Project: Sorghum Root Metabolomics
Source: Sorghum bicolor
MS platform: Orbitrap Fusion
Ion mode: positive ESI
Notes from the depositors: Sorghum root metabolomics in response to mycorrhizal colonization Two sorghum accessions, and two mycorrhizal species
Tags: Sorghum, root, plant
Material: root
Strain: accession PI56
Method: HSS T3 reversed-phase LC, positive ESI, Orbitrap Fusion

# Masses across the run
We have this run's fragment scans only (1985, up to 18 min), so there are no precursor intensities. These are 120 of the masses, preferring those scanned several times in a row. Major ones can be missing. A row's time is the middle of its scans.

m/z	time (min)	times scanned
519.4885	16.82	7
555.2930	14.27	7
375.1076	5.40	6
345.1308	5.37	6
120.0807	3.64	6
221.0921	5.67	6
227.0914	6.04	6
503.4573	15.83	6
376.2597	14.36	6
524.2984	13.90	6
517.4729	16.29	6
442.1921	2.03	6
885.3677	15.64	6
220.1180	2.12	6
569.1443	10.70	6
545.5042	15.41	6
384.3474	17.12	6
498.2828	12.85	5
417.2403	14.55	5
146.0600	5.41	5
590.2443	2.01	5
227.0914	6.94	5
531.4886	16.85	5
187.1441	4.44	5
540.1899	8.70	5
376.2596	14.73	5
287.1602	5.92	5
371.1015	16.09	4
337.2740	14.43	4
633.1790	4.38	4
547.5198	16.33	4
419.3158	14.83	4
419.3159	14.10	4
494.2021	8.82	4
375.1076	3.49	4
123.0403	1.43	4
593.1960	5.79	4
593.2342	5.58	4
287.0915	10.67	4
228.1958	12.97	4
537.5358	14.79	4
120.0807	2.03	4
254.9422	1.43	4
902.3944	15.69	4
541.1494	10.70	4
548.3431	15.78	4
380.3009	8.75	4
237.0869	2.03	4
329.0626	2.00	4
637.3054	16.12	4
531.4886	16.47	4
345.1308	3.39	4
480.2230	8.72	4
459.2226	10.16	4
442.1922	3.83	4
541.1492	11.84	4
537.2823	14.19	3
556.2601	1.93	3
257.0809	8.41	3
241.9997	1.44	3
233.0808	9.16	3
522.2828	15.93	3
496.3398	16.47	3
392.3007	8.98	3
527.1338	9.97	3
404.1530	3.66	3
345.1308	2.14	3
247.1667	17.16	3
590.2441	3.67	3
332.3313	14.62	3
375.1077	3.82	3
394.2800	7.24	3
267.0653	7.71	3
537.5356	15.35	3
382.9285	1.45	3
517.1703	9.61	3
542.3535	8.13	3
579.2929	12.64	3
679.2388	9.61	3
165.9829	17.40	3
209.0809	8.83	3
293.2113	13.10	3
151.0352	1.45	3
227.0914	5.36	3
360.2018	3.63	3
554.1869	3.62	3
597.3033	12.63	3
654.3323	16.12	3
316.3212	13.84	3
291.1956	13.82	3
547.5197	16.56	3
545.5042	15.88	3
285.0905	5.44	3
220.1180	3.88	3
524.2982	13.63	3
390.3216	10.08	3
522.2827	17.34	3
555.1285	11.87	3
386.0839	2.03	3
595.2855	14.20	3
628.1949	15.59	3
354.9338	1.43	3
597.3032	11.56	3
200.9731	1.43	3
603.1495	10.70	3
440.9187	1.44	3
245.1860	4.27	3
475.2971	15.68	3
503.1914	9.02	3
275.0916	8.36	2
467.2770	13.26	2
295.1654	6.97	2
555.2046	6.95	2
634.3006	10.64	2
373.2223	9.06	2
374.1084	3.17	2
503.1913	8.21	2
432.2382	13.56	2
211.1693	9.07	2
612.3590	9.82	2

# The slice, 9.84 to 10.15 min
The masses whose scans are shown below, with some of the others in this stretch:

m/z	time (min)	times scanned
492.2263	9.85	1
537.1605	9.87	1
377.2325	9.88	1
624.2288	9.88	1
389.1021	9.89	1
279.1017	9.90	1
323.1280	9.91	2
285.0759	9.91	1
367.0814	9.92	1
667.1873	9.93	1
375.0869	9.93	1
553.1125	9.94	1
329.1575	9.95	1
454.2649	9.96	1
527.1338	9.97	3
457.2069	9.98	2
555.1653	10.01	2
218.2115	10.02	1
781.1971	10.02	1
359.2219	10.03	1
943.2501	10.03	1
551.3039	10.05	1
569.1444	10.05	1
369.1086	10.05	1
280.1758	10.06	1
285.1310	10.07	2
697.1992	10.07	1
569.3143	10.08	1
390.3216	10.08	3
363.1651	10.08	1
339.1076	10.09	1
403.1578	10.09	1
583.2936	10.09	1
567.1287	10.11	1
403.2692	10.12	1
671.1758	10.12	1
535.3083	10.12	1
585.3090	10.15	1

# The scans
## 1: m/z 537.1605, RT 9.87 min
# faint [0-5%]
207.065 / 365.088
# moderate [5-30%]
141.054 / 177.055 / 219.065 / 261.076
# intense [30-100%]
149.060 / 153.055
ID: C25H29O13+; most likely C25H28O13 as [M+H]+. No structure assigned.
Peak assignments: 219.065 C12H11O4+; 207.065 C11H11O4+; 177.055 C10H9O3+; 153.055 C8H9O3+; 149.060 C9H9O2+; 141.054 C7H9O3+

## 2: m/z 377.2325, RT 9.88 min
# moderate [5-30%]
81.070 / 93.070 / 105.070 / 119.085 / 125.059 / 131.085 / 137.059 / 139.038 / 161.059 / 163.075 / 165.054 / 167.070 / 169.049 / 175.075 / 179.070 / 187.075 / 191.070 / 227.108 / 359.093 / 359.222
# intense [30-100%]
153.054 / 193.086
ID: Composition C22H33O5+; not identified further.
Peak assignments: 193.086 C11H13O3+; 191.070 C11H11O3+; 187.075 C12H11O2+; 179.070 C10H11O3+; 175.075 C11H11O2+; 169.049 C8H9O4+; 167.070 C9H11O3+; 165.054 C9H9O3+; 163.075 C10H11O2+; 161.059 C10H9O2+; 153.054 C8H9O3+; 139.038 C7H7O3+; 137.059 C8H9O2+; 131.085 C10H11+; 125.059 C7H9O2+; 119.085 C9H11+; 105.070 C8H9+; 93.070 C7H9+; 81.070 C6H9+

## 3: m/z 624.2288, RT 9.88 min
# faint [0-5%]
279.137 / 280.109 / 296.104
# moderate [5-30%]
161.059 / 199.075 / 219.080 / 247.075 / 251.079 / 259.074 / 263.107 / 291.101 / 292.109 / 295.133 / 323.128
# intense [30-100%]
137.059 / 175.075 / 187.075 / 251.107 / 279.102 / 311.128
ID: C29H38NO14+; most likely C29H34O14 as [M+NH4]+. No structure assigned. Class: 2-arylbenzofuran flavonoids.
Peak assignments: 311.128 C19H19O4+; 291.101 C19H15O3+; 279.137 C19H19O2+; 279.102 C18H15O3+; 263.107 C18H15O2+; 259.074 C18H11O2+; 251.107 C17H15O2+; 247.075 C17H11O2+; 219.080 C16H11O+; 199.075 C13H11O2+; 187.075 C12H11O2+; 175.075 C11H11O2+; 161.059 C10H9O2+; 137.059 C8H9O2+
Candidates for C29H34O14 [M+NH4]+, with the chance of each: COc1cc(C2Oc3c(OC)cc(C=CCOC4OC(COC(=O)CC(=O)O)C(O)C(O)C4O)cc3C2CO)ccc1O (in silico): 0.10; other: 0.90

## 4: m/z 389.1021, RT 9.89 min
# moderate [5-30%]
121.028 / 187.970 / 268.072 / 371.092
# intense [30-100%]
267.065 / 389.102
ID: Composition C23H17O6+; not identified further.
Peak assignments: 389.102 precursor; 267.065 C16H11O4+; 121.028 C7H5O2+

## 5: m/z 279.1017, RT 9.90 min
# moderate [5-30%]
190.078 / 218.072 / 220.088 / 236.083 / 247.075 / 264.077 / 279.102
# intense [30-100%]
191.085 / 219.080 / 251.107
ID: Composition C18H15O3+; not identified further.
Peak assignments: 279.102 precursor; 251.107 C17H15O2+ (CO lost); 247.075 C17H11O2+ (CH4O lost); 236.083 C16H12O2+•; 219.080 C16H11O+ (C2H4O2 lost); 218.072 C16H10O+•; 191.085 C15H11+ (C3H4O3 lost)

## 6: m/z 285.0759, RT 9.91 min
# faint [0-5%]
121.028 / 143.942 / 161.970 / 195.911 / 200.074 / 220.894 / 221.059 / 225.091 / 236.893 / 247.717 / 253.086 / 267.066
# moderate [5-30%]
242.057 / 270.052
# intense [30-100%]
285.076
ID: Tentatively Acacetin, COc1ccc(-c2cc(=O)c3c(O)cc(O)cc3o2)cc1 or a related isomer (C16H12O5, [M+H]+).
Peak assignments: 285.076 precursor; 270.052 C15H10O5+•; 242.057 C14H10O4+•; 221.059 C15H9O2+ (CH2O2 + H2O lost); 121.028 C7H5O2+
Candidates for C16H12O5 [M+H]+, with the chance of each: Acacetin, COc1ccc(-c2cc(=O)c3c(O)cc(O)cc3o2)cc1: 0.20; Genkwanin, COc1cc(O)c2c(=O)cc(-c3ccc(O)cc3)oc2c1: 0.08; other: 0.72

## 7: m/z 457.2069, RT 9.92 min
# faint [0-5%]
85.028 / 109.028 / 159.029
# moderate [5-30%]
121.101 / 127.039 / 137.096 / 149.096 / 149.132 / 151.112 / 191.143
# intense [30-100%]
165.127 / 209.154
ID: Composition C22H33O10+; not identified further.
Peak assignments: 209.154 C13H21O2+; 191.143 C13H19O+; 165.127 C11H17O+; 159.029 C6H7O5+; 151.112 C10H15O+; 149.132 C11H17+; 149.096 C10H13O+; 137.096 C9H13O+; 127.039 C6H7O3+; 121.101 C9H13+; 109.028 C6H5O2+; 85.028 C4H5O2+

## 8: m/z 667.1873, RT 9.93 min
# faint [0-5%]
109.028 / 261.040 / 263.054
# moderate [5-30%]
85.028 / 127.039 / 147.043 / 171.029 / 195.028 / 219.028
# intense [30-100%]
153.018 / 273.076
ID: Composition C30H35O17+; not identified further.

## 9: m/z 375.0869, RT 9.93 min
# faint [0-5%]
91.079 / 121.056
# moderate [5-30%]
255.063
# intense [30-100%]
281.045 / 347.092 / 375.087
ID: Neutral losses: CO to 347.092.

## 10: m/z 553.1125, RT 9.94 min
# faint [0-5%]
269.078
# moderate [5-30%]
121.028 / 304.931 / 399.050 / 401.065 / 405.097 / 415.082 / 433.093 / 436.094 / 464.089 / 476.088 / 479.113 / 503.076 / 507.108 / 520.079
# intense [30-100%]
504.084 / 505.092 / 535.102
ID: C31H21O10+; most likely C31H20O10 as [M+H]+. No structure assigned.

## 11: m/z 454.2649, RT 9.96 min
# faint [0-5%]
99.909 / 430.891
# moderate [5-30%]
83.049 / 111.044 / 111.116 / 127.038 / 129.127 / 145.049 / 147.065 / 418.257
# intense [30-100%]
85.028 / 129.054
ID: C20H40NO10+; most likely C20H36O10 as [M+NH4]+. No structure assigned. Class: Fatty Acyls.
Peak assignments: 147.065 C6H11O4+; 145.049 C6H9O4+; 129.127 C8H17O+; 129.054 C6H9O3+; 127.038 C6H7O3+; 111.116 C8H15+; 111.044 C6H7O2+; 85.028 C4H5O2+; 83.049 C5H7O+
Candidates for C20H36O10 [M+NH4]+, with the chance of each: C=CC(CCCCC)OC1OC(COC2OC(C)C(O)C(O)C2O)C(O)C(O)C1O: 0.19; other: 0.81

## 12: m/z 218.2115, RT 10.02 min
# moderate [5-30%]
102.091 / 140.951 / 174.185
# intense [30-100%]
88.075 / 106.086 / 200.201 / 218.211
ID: Composition C12H28NO2+; not identified further.
Peak assignments: 218.211 precursor; 200.201 C12H26NO+ (H2O lost); 174.185 C10H24NO+ (C2H4O lost)

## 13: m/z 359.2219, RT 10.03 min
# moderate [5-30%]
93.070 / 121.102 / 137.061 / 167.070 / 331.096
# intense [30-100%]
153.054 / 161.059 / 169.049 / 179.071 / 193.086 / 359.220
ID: Composition C22H31O4+; not identified further.
Peak assignments: 359.220 precursor; 179.071 C10H11O3+; 169.049 C8H9O4+; 167.070 C9H11O3+; 161.059 C10H9O2+; 153.054 C8H9O3+; 121.102 C9H13+; 93.070 C7H9+
Candidates for C22H30O4 [M+H]+, with the chance of each: sorgoleone, C=CCC=CCC=CCCCCCCCC1=C(O)C(=O)C=C(OC)C1=O: 0.26; Bolinaquinone, COC1=CC(=O)C(O)=C(CC2(C)CCC3(C)C(C)=CCCC3C2C)C1=O: 0.05; COC1=CC(=O)C(O)=C(CC=C(C)CCC=C(C)CCC=C(C)C)C1=O: 0.04; Metachromin a, C=C1C(C)CCCC1(C)CCC(C)=CCC1=C(O)C(=O)C=C(OC)C1=O: 0.03; other: 0.62

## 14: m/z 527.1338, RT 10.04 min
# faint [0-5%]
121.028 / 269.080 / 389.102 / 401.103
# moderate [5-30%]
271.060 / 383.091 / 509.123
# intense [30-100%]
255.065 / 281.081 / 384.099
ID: C30H23O9+; most likely C30H22O9 as [M+H]+. No structure assigned.
Peak assignments: 509.123 C30H21O8+ (H2O lost); 389.102 C23H17O6+; 384.099 C24H16O5+•; 383.091 C24H15O5+; 281.081 C17H13O4+; 271.060 C15H11O5+; 269.080 C16H13O4+; 255.065 C15H11O4+; 121.028 C7H5O2+

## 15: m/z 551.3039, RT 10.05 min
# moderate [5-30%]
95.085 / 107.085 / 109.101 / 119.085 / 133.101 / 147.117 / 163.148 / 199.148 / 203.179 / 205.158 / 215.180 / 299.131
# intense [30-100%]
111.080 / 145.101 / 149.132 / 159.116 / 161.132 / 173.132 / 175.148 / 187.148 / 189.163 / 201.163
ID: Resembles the [M+H]+ spectrum of a known compound (C=C(C)C1CCC2(C(=O)O)CCC3(C)C(CCC4C5(C)CCC(=O)C(C)(C)C5C(O)CC43C)C12, m/z 471.3469); the precursor differs by +O3S. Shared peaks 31, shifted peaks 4. That gives C30H46O7S ([M+H]+). Treat the relationship as a lead only.
Peak assignments: 299.131 C15H23O4S+; 215.180 C16H23+; 205.158 C14H21O+; 203.179 C15H23+; 201.163 C15H21+; 199.148 C15H19+; 189.163 C14H21+; 187.148 C14H19+; 175.148 C13H19+; 173.132 C13H17+; 163.148 C12H19+; 161.132 C12H17+; 159.116 C12H15+; 149.132 C11H17+; 147.117 C11H15+; 145.101 C11H13+; 133.101 C10H13+; 119.085 C9H11+; 109.101 C8H13+; 107.085 C8H11+; 95.085 C7H11+

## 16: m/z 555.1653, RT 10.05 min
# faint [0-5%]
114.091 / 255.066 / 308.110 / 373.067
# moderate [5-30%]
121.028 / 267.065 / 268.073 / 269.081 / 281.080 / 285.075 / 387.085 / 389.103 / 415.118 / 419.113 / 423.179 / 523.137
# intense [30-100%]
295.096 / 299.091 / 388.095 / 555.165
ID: Level 4: C23H28FN4O9P | [M+H]+.
Peak assignments: 555.165 precursor; 523.137 C22H25FN4O8P+ (CH4O lost); 388.095 C16H20FNO7P+; 114.091 C6H12NO+

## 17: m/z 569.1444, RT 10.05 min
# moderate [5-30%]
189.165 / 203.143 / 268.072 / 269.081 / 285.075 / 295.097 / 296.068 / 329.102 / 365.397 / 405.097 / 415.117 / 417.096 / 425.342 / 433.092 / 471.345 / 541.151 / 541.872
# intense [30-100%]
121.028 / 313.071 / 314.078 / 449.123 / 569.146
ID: C32H25O10+; most likely C32H24O10 as [M+H]+. No structure assigned.
Peak assignments: 569.146 precursor; 449.123 C25H21O8+; 417.096 C24H17O7+; 415.117 C25H19O6+; 405.097 C23H17O7+; 329.102 C18H17O6+; 314.078 C17H14O6+•; 313.071 C17H13O6+; 296.068 C17H12O5+•; 285.075 C16H13O5+; 269.081 C16H13O4+; 121.028 C7H5O2+

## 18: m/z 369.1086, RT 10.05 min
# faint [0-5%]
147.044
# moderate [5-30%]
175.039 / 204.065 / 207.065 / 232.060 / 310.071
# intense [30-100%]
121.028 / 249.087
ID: Candidate ion formulas, none certain: C19H17N2O6+, score 0.76. Top candidate: [M+H]+ of C19H16N2O6. If C19H17N2O6+: assigned product ions: 310.071 C17H12NO5+, 249.087 C12H13N2O4+, 232.060 C12H10NO4+, 207.065 C11H11O4+, 204.065 C11H10NO3+, 175.039 C10H7O3+, 147.044 C9H7O2+, 121.028 C7H5O2+.

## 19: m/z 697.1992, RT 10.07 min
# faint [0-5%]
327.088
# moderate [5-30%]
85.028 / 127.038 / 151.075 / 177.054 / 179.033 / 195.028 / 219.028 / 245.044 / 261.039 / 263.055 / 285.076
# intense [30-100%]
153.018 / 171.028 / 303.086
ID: Composition C31H37O18+; not identified further.
Peak assignments: 303.086 C16H15O6+; 285.076 C16H13O5+; 263.055 C13H11O6+; 261.039 C13H9O6+; 245.044 C13H9O5+; 219.028 C11H7O5+; 195.028 C9H7O5+; 179.033 C9H7O4+; 177.054 C10H9O3+; 171.028 C7H7O5+; 153.018 C7H5O4+; 151.075 C9H11O2+; 127.038 C6H7O3+; 85.028 C4H5O2+

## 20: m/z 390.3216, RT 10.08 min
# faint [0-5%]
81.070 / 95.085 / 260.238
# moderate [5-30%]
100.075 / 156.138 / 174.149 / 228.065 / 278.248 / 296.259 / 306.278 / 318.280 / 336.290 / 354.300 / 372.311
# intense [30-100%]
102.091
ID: C21H44NO5+; most likely C21H43NO5 as [M+H]+. No structure assigned.
Peak assignments: 354.300 C21H40NO3+ (2 H2O lost); 306.278 C20H36NO+; 278.248 C18H32NO+; 174.149 C9H20NO2+; 156.138 C9H18NO+; 102.091 C5H12NO+; 100.075 C5H10NO+; 95.085 C7H11+; 81.070 C6H9+

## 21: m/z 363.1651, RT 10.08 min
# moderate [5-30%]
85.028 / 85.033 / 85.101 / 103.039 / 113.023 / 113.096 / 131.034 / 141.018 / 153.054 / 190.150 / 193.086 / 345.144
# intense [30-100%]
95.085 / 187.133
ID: Composition C16H27O9+; not identified further.
Peak assignments: 193.086 C11H13O3+; 187.133 C10H19O3+; 153.054 C8H9O3+; 141.018 C6H5O4+; 131.034 C5H7O4+; 113.096 C7H13O+; 113.023 C5H5O3+; 103.039 C4H7O3+; 95.085 C7H11+; 85.101 C6H13+; 85.028 C4H5O2+

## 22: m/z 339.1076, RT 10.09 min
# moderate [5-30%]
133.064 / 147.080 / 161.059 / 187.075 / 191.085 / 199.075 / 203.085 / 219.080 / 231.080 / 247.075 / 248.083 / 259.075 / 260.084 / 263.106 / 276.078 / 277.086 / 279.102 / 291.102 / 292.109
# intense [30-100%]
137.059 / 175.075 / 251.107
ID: Small ions: 147.080 C10H11O+, 137.059 C8H9O2+.

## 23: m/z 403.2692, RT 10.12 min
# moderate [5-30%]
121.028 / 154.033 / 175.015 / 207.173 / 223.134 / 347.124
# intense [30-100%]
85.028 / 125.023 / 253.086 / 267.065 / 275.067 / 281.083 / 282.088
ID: Small ions: 125.023 C6H5O3+, 85.028 C4H5O2+.

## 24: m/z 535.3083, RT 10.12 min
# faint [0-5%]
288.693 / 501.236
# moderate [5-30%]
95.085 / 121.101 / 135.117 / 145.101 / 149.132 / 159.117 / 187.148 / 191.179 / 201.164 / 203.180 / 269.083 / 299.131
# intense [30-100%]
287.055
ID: Small ions: 159.117 C12H15+, 149.132 C11H17+, 145.101 C11H13+, 121.101 C9H13+, 95.085 C7H11+.

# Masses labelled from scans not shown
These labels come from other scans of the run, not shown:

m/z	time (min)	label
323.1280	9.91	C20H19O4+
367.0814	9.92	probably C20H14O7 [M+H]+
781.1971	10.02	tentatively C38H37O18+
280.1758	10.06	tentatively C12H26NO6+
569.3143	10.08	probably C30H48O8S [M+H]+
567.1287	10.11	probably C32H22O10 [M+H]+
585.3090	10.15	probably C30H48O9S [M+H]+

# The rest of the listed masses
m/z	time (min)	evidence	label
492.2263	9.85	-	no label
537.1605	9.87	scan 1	probably C25H28O13 [M+H]+
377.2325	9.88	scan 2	C22H33O5+
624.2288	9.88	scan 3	probably C29H34O14 [M+NH4]+
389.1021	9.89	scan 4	C23H17O6+
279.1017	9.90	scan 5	C18H15O3+
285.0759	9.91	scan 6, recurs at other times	tentatively Acacetin or an isomer, C16H12O5 [M+H]+ (perhaps background, or a peak's tail)
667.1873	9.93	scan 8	probably C30H35O17+
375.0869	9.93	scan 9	no label
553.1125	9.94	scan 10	probably C31H20O10 [M+H]+
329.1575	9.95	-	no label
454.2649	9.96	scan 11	probably C20H36O10 [M+NH4]+
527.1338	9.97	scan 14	probably C30H22O9 [M+H]+
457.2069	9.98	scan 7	C22H33O10+
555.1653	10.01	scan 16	probably C23H28FN4O9P [M+H]+
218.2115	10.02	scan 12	C12H28NO2+
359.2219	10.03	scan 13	C22H31O4+
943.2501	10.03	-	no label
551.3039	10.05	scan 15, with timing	probably [M+H-H2O]+ of the molecule that gives 569.3143 (C30H48O8S)
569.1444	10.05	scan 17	probably C32H24O10 [M+H]+
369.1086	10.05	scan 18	no label
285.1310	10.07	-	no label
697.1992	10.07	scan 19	C31H37O18+
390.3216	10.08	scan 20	probably C21H43NO5 [M+H]+
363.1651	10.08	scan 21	C16H27O9+
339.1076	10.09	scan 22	no label
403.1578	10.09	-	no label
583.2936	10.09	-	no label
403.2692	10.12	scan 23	no label
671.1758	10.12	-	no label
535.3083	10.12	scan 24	no label

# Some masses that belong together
- At 10.08 min, 2 masses probably come from one molecule, C30H48O8S: 569.3143 [M+H]+ and 551.3039 [M+H-H2O]+.